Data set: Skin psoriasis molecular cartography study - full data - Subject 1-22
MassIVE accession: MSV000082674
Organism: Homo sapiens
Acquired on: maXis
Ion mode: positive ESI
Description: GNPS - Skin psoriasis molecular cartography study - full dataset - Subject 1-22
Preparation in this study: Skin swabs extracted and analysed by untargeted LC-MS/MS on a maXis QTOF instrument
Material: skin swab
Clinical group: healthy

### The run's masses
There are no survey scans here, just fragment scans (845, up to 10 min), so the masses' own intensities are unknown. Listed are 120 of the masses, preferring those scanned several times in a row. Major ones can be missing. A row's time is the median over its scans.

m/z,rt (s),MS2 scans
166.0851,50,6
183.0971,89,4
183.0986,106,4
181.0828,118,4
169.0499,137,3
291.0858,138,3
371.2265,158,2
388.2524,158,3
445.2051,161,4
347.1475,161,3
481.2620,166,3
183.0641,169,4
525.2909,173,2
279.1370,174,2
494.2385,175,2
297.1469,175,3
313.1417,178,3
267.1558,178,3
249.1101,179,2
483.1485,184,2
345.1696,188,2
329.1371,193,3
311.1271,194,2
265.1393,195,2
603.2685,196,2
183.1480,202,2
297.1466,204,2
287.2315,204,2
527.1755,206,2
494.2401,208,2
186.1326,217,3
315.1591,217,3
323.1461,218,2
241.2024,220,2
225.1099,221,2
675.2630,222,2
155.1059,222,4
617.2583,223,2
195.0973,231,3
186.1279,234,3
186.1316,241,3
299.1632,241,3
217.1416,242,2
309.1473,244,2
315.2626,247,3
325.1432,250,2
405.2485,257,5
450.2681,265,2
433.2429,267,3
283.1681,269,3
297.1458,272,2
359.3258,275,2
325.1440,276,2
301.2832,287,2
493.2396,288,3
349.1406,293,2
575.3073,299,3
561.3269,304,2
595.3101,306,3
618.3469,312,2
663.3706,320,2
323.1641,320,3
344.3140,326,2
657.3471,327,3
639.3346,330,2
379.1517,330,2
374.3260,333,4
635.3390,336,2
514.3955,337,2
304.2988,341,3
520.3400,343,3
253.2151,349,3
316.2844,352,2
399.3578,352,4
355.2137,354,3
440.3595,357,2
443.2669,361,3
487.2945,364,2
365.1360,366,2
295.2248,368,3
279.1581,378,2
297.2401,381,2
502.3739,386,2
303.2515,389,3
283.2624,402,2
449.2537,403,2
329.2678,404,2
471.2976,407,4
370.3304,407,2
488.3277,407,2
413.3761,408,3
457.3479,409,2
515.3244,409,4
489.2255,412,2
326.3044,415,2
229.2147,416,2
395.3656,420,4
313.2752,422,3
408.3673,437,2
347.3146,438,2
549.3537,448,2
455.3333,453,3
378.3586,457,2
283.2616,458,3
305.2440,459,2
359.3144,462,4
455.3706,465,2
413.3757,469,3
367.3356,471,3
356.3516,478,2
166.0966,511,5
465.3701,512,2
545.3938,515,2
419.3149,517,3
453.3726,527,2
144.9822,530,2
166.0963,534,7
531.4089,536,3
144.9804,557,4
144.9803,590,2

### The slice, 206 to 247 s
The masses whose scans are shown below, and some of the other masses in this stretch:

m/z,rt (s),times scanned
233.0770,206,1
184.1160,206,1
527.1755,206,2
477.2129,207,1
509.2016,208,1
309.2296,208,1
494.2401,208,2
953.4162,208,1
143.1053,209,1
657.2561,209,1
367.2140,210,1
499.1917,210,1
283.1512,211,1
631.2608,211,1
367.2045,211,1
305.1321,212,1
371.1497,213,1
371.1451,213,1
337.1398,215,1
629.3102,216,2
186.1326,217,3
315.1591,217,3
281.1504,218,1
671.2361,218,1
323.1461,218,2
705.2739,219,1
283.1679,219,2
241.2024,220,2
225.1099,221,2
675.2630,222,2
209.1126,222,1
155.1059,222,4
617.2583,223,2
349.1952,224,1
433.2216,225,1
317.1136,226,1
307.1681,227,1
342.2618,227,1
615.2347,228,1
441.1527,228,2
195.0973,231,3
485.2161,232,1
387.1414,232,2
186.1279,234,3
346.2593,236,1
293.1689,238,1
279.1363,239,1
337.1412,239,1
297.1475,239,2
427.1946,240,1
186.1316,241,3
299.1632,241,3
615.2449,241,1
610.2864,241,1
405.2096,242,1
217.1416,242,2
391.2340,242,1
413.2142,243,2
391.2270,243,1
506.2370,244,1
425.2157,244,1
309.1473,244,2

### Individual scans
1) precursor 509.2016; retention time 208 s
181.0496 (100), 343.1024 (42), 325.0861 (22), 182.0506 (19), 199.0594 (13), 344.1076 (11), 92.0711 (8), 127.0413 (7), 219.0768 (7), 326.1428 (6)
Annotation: Tentative composition C25H33O11+. A better scan would help confirm this. Estimated probability 0.80.
Annotated peaks: 181.0496: C9H9O4+; 199.0594: C9H11O5+; 343.1024: C15H19O9+ loss of C10H14O2

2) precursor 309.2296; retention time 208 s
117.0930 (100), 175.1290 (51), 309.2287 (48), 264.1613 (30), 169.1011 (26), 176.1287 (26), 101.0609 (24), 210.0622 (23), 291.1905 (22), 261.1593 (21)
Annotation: Tentative composition C15H33O6+. A better scan would help confirm this. Some main peaks are unassigned, so the spectrum may be mixed.

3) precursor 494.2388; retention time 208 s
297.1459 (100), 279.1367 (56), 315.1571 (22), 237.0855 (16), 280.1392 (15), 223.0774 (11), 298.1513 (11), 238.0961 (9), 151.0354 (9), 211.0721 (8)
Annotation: Likely formula C25H32O9 ([M+NH4]+, ion C25H36NO9+).

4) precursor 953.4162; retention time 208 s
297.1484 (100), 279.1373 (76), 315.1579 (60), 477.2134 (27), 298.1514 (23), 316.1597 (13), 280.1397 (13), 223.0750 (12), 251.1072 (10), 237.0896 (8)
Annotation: Appears at about the same time as scan 3, and together they fit one molecule, C25H32O9, as [M+NH4]+ there and [2M+H]+ here. So this ion is probably C50H65O18+.
Annotated peaks: 223.0750: C15H11O2+; 237.0896: C16H13O2+; 251.1072: C17H15O2+; 279.1373: C19H19O2+; 297.1484: C19H21O3+; 315.1579: C19H23O4+; 477.2134: C25H33O9+
Chance of each structure for C25H32O9 [2M+H]+: OCC1OC(OC2CCc3ccc(O)c(c3)-c3cc(ccc3O)CCC(O)C2)C(O)C(O)C1O, p=0.24; not listed, p=0.76

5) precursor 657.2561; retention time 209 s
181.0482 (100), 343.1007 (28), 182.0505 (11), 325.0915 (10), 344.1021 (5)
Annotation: Tentative composition C34H41O13+. Estimated probability 0.83.
Annotated peaks: 181.0482: C9H9O4+; 325.0915: C15H17O8+; 343.1007: C15H19O9+

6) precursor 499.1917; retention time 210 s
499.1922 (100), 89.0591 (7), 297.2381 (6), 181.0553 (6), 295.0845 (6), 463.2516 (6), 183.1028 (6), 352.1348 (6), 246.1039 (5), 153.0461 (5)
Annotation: Elutes with scan 3, and together they fit one molecule, C25H32O9, as [M+NH4]+ there and [M+Na]+ here. That would make the ion C25H32NaO9+.

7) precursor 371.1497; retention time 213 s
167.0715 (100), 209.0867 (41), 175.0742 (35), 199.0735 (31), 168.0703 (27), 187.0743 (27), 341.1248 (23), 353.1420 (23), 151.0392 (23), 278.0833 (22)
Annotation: Tentative composition C21H23O6+. Some main peaks are unassigned, so the spectrum may be mixed.

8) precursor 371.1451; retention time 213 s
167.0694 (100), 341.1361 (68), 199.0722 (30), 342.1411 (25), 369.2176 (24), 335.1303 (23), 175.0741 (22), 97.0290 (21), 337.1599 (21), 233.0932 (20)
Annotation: Tentative composition C19H24NaO6+. A better scan would help confirm this.

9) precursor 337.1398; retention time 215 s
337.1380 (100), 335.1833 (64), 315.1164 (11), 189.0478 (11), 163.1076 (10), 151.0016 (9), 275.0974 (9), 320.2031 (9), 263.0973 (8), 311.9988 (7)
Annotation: Tentative composition C19H22NaO4+. This ion alone may not settle the call.

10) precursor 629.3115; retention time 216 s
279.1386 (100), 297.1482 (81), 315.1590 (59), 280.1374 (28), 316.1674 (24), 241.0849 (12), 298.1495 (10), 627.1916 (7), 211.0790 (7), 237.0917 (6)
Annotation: The ion is C38H45O8+. Estimated probability 0.96.
Annotated peaks: 237.0917: C16H13O2+; 241.0849: C15H13O3+; 279.1386: C19H19O2+; 297.1482: C19H21O3+; 315.1590: C19H23O4+; 316.1674: C19H24O4+•

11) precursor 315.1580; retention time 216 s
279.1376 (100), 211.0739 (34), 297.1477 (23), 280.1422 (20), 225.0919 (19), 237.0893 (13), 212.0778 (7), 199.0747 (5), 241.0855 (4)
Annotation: [M+H]+ of C19H22O4; a weak lead is Oc1ccc2cc1Oc1ccc(cc1)CCC(O)CC(O)CC2 or something close to it. Estimated probability 0.51.
Annotated peaks: 199.0747: C13H11O2+ loss of C6H12O2; 211.0739: C14H11O2+ loss of C5H12O2; 225.0919: C15H13O2+ loss of C4H10O2; 237.0893: C16H13O2+; 241.0855: C15H13O3+ loss of C4H10O; 279.1376: C19H19O2+ loss of 2 H2O; 297.1477: C19H21O3+ loss of H2O
Chance of each structure for C19H22O4 [M+H]+: Oc1ccc2cc1Oc1ccc(cc1)CCC(O)CC(O)CC2, p=0.19; Oc1ccc2cc1Oc1ccc(cc1)CCCCC(O)C(O)C2 (in silico), p=0.04; Oc1ccc2cc1Oc1ccc(cc1)C(O)CCCC(O)CC2, p=0.04; Oc1ccc2cc1Oc1ccc(cc1)C(O)CC(O)CCCC2, p=0.03; not listed, p=0.70

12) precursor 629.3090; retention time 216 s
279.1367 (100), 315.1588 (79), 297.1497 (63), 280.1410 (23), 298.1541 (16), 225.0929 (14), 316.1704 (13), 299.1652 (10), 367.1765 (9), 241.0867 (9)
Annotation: Elutes with scan 11, and the two masses fit one molecule, C19H22O4, as [M+H]+ there and [2M+H]+ here. That would make the ion C38H45O8+.
Annotated peaks: 241.0867: C15H13O3+; 279.1367: C19H19O2+; 297.1497: C19H21O3+; 299.1652: C19H23O3+; 315.1588: C19H23O4+; 367.1765: C19H27O7+

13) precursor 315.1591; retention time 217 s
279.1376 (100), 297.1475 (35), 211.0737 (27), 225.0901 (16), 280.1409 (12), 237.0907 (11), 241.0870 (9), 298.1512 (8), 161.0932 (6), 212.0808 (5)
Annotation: The ion is C19H23O4+. Estimated probability 1.00.
Annotated peaks: 211.0737: C14H11O2+ loss of C5H12O2; 225.0901: C15H13O2+ loss of C4H10O2; 237.0907: C16H13O2+; 241.0870: C15H13O3+ loss of C4H10O; 279.1376: C19H19O2+ loss of 2 H2O; 297.1475: C19H21O3+ loss of H2O

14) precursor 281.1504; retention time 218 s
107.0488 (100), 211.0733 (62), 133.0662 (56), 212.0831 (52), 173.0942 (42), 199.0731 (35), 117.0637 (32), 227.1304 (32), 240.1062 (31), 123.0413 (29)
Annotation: Not annotated.

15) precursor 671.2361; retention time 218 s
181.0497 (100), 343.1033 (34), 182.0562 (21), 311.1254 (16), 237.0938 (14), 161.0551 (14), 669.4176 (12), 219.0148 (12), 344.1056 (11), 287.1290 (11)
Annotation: Tentative composition C34H39O14+. A better scan would help confirm this. Estimated probability 0.75.
Annotated peaks: 181.0497: C9H9O4+; 182.0562: C9H10O4+•; 219.0148: C7H7O8+; 287.1290: C17H19O4+; 311.1254: C19H19O4+; 343.1033: C15H19O9+

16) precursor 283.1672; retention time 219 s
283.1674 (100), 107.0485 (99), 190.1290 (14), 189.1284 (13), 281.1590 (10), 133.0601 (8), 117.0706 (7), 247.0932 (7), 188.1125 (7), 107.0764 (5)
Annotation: Tentative composition C19H23O2+. A better scan would help confirm this. Estimated probability 0.87.
Annotated peaks: 107.0485: C7H7O+ loss of C12H16O; 117.0706: C9H9+ loss of C10H14O2; 189.1284: C13H17O+ loss of C6H6O; 283.1674: precursor

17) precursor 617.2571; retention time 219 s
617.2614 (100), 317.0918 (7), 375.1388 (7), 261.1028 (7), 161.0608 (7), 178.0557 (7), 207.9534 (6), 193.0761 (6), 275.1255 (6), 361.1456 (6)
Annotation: Tentative composition C30H42NaO12+. A better scan would help confirm this.

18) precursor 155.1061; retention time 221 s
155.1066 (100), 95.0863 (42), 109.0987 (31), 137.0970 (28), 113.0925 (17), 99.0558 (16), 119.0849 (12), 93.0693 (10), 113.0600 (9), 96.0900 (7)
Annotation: Likely formula C9H14O2 ([M+H]+, ion C9H15O2+). Estimated probability 0.96. Likely class: Lactones.
Annotated peaks: 93.0693: C7H9+ loss of C2H6O2; 95.0863: C7H11+ loss of C2H4O2; 113.0600: C6H9O2+ loss of C3H6; 119.0849: C9H11+ loss of 2 H2O; 137.0970: C9H13O+ loss of H2O; 155.1066: precursor
Chance of each structure for C9H14O2 [M+H]+: Octahydrocoumarin, trans-(-)-, O=C1CCC2CCCCC2O1, p=0.33; 5-pent-1-enyloxolan-2-one, CCCC=CC1CCC(=O)O1, p=0.18; 5-(3-methylbut-1-enyl)oxolan-2-one, CC(C)C=CC1CCC(=O)O1, p=0.05; 5-(2,2-dimethylcyclopropyl)oxolan-2-one, CC1(C)CC1C1CCC(=O)O1, p=0.03; not listed, p=0.41

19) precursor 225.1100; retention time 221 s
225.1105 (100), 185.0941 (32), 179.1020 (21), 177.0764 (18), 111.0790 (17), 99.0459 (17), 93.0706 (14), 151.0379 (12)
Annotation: The ion is C10H18NaO4+. This ion alone may not settle the call.

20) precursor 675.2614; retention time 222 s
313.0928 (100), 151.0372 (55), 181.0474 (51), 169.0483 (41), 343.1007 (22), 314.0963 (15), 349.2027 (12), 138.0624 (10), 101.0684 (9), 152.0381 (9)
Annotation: [M+H]+ of C34H42O14; a weak lead is COc1cc(CC(CO)C(CO)Cc2ccc(OC3OC(COC(=O)c4ccc(O)c(OC)c4)C(O)C(O)C3O)c(OC)c2)ccc1O or something close to it. A better scan would help confirm this. Estimated probability 0.52.
Annotated peaks: 169.0483: C8H9O4+; 313.0928: C14H17O8+; 343.1007: C15H19O9+; 349.2027: C20H29O5+
Chance of each structure for C34H42O14 [M+H]+: COc1cc(CC(CO)C(CO)Cc2ccc(OC3OC(COC(=O)c4ccc(O)c(OC)c4)C(O)C(O)C3O)c(OC)c2)ccc1O, p=0.39; not listed, p=0.61

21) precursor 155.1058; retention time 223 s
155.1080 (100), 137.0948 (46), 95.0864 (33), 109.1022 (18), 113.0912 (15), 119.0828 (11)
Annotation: Likely formula C9H14O2 ([M+H]+, ion C9H15O2+). Estimated probability 0.78.
Annotated peaks: 95.0864: C7H11+ loss of C2H4O2; 109.1022: C8H13+ loss of CH2O2; 137.0948: C9H13O+ loss of H2O; 155.1080: precursor
Chance of each structure for C9H14O2 [M+H]+: Octahydrocoumarin, trans-(-)-, O=C1CCC2CCCCC2O1, p=0.28; not listed, p=0.72

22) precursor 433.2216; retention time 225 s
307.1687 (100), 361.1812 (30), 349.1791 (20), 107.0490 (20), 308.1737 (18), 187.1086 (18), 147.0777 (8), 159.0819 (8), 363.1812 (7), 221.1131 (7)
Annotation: Likely formula C24H32O7 ([M+H]+, ion C24H33O7+). A better scan would help confirm this. Estimated probability 0.74.
Annotated peaks: 107.0490: C7H7O+; 307.1687: C21H23O2+; 349.1791: C23H25O3+; 361.1812: C24H25O3+; 363.1812: C20H27O6+ loss of C4H6O
Chance of each structure for C24H32O7 [M+H]+: CCOC(=O)OC1(C(=O)CO)CCC2C3CCC4=CC(=O)C=CC4(C)C3C(O)CC21C, p=0.27; CCOC(=O)OCC(=O)C1(O)CCC2C3CCC4=CC(=O)C=CC4(C)C3C(O)CC21C, p=0.08; CCOC(=O)OC1(C(=O)OC)CCC2C3CCC4=CC(=O)C=CC4(C)C3C(O)CC21C, p=0.08; COCC(=O)OCC(=O)C1(O)CCC2C3CCC4=CC(=O)C=CC4(C)C3C(O)CC21C, p=0.04; not listed, p=0.53

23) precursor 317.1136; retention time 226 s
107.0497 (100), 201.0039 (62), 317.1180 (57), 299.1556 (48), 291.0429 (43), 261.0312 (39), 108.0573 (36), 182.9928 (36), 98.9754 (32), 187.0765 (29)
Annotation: Small ions: 107.0497 C7H7O+.

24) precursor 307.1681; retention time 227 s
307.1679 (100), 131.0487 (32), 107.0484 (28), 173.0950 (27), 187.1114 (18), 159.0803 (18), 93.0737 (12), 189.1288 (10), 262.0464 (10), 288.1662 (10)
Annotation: Tentative composition C21H23O2+. May be an in-source fragment.

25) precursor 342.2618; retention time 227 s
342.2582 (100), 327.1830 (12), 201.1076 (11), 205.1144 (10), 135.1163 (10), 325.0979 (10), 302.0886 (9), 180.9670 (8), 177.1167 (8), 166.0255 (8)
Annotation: Small ions: 135.1163 C10H15+.

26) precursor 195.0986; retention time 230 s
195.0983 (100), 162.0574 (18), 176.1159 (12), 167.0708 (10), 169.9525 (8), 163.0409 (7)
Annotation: Tentative composition C9H16NaO3+. A better scan would help confirm this.

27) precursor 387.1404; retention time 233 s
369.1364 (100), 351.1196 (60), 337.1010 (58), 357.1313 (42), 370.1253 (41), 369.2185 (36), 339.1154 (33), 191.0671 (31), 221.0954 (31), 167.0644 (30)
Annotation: Tentative composition C19H24NaO7+. Some main peaks are unassigned, so the spectrum may be mixed.

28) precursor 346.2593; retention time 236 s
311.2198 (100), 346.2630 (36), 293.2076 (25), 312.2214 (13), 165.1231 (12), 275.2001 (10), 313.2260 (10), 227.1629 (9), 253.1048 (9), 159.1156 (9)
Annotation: Tentative composition C18H36NO5+. Estimated probability 0.57.
Annotated peaks: 159.1156: C12H15+; 227.1629: C13H23O3+ loss of C5H13NO2; 275.2001: C18H27O2+; 311.2198: C18H31O4+ loss of H2O + NH3

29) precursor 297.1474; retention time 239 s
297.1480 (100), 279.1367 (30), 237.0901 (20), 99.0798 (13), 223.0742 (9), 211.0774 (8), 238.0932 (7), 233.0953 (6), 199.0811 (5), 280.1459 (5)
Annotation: The ion is C19H21O3+. A better scan would help confirm this. Estimated probability 0.93.
Annotated peaks: 99.0798: C6H11O+ loss of C13H10O2; 223.0742: C15H11O2+ loss of C4H10O; 233.0953: C17H13O+; 237.0901: C16H13O2+ loss of C3H8O; 279.1367: C19H19O2+ loss of H2O; 280.1459: C19H20O2+•; 297.1480: precursor

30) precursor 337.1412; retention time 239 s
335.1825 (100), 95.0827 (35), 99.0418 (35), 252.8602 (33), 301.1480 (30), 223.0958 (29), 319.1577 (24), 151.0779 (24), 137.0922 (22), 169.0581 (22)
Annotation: Tentative composition C19H22NaO4+. This ion alone may not settle the call. Some main peaks are unassigned, so the spectrum may be mixed.

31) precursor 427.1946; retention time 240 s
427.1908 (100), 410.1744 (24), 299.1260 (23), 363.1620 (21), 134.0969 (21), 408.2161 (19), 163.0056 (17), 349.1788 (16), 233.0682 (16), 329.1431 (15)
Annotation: The ion is C19H32NaO9+. This ion alone may not settle the call. Some main peaks are unassigned, so the spectrum may be mixed.

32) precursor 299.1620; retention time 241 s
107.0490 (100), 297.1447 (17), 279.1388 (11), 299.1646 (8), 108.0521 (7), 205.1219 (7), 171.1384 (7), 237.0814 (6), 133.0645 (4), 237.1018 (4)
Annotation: Likely formula C19H22O3 ([M+H]+, ion C19H23O3+). Estimated probability 0.76.
Annotated peaks: 107.0490: C7H7O+ loss of C12H16O2; 133.0645: C9H9O+ loss of C10H14O2; 205.1219: C13H17O2+ loss of C6H6O; 299.1646: precursor

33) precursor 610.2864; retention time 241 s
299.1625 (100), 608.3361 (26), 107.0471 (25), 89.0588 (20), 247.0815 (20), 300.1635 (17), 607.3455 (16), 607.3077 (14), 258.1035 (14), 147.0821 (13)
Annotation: Tentative composition C30H44NO12+. Estimated probability 0.53.
Annotated peaks: 89.0588: C4H9O2+; 247.0815: C10H15O7+; 258.1035: C19H14O+•; 299.1625: C19H23O3+
Chance of each structure for C30H40O12 [M+NH4]+: O=C(CCCCc1ccc(OC2OC(COC3OCC(O)(CO)C3O)C(O)C(O)C2O)cc1)CCc1ccc(O)cc1, p=0.21; not listed, p=0.79

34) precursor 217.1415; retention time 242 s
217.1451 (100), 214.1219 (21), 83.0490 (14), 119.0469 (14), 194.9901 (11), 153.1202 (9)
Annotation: Tentative composition C11H21O4+. A better scan would help confirm this.

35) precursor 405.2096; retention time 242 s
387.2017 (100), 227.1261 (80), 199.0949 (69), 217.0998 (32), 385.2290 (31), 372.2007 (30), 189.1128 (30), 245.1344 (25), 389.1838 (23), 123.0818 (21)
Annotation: The ion is C19H33O9+. A better scan would help confirm this.

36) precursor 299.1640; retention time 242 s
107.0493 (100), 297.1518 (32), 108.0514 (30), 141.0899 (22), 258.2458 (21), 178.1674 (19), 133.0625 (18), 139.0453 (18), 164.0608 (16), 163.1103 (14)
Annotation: Likely formula C19H22O3 ([M+H]+, ion C19H23O3+). Some main peaks are unassigned, so the spectrum may be mixed.

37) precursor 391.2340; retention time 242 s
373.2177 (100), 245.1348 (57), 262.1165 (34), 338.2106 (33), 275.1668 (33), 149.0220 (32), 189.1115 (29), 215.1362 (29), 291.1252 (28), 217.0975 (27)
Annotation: The ion is C19H35O8+. A better scan would help confirm this.

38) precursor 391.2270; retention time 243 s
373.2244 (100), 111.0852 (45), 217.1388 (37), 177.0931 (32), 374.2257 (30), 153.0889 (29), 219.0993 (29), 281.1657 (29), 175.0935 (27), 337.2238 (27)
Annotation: Tentative composition C15H31N6O6+. A better scan would help confirm this.

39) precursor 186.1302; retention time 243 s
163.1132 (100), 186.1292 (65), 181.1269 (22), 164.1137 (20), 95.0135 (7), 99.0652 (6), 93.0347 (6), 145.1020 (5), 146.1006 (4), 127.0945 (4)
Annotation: Small ions: 145.1020 C11H13+.

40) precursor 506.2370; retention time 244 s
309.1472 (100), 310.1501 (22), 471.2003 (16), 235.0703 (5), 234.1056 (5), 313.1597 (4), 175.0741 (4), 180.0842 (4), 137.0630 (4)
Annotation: Likely formula C26H32O9 ([M+NH4]+, ion C26H36NO9+). Estimated probability 0.77.
Annotated peaks: 175.0741: C11H11O2+; 309.1472: C20H21O3+ loss of C6H15NO6; 313.1597: C23H21O+; 471.2003: C26H31O8+ loss of H2O + NH3

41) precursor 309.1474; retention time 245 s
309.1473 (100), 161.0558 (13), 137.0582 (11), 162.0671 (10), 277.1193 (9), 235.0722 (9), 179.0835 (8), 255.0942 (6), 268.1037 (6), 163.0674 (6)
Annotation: Tentative composition C20H21O3+.

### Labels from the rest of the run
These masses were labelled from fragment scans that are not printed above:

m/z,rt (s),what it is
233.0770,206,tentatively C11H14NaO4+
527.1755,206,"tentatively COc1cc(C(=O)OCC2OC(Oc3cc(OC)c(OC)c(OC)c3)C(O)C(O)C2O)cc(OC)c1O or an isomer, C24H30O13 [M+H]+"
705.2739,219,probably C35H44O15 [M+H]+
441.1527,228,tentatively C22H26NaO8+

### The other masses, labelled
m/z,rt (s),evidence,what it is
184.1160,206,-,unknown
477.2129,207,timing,probably [M+H]+ of the molecule that gives 494.2401 (C25H32O9)
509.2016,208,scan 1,tentatively C25H33O11+
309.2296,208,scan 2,tentatively C15H33O6+ (the spectrum may be mixed)
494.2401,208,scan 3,probably C25H32O9 [M+NH4]+
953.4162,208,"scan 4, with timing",probably [2M+H]+ of the molecule that gives 494.2401 (C25H32O9)
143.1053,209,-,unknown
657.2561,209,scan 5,tentatively C34H41O13+
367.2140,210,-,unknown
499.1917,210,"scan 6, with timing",probably [M+Na]+ of the molecule that gives 494.2401 (C25H32O9)
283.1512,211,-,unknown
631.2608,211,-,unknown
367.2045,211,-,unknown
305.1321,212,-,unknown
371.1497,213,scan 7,tentatively C21H23O6+ (the spectrum may be mixed)
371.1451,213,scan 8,tentatively C19H24NaO6+
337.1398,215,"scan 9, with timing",probably [M+Na]+ of the molecule that gives 315.1591 (tentatively Oc1ccc2cc1Oc1ccc(cc1)CCC(O)CC(O)CC2 or an isomer)
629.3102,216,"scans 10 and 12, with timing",probably [2M+H]+ of the molecule that gives 315.1591 (tentatively Oc1ccc2cc1Oc1ccc(cc1)CCC(O)CC(O)CC2 or an isomer)
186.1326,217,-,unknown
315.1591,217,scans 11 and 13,"tentatively Oc1ccc2cc1Oc1ccc(cc1)CCC(O)CC(O)CC2 or an isomer, C19H22O4 [M+H]+"
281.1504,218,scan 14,unknown
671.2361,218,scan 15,tentatively C34H39O14+
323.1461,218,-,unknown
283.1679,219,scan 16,tentatively C19H23O2+
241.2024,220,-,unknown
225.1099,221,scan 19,probably C10H18NaO4+
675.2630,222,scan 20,"tentatively COc1cc(CC(CO)C(CO)Cc2ccc(OC3OC(COC(=O)c4ccc(O)c(OC)c4)C(O)C(O)C3O)c(OC)c2)ccc1O or an isomer, C34H42O14 [M+H]+"
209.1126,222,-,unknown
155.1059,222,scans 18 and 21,probably C9H14O2 [M+H]+
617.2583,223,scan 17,tentatively C30H42NaO12+
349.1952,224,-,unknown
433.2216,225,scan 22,probably C24H32O7 [M+H]+
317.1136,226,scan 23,unknown
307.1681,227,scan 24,tentatively C21H23O2+
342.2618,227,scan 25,unknown
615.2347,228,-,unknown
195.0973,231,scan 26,tentatively C9H16NaO3+
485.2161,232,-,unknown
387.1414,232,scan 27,tentatively C19H24NaO7+ (the spectrum may be mixed)
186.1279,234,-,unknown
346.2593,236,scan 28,tentatively C18H36NO5+
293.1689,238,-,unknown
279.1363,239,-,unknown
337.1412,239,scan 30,tentatively C19H22NaO4+ (the spectrum may be mixed)
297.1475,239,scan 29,probably C19H21O3+
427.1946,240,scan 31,probably C19H32NaO9+ (the spectrum may be mixed)
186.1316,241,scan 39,unknown
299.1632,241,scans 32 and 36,probably C19H22O3 [M+H]+
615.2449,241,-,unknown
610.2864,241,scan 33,tentatively C30H44NO12+
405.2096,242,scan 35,probably C19H33O9+
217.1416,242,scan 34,tentatively C11H21O4+
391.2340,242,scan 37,probably C19H35O8+
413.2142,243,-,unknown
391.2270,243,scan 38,tentatively C15H31N6O6+
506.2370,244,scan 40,probably C26H32O9 [M+NH4]+
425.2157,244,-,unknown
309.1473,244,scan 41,tentatively C20H21O3+

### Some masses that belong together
- At 208 s, 4 masses probably come from one molecule, C25H32O9: 494.2401 [M+NH4]+, 477.2129 [M+H]+, 499.1917 [M+Na]+ and 953.4162 [2M+H]+.
- At 217 s, 3 masses probably come from one molecule, tentatively Oc1ccc2cc1Oc1ccc(cc1)CCC(O)CC(O)CC2 or an isomer (C19H22O4): 315.1591 [M+H]+, 337.1398 [M+Na]+ and 629.3102 [2M+H]+.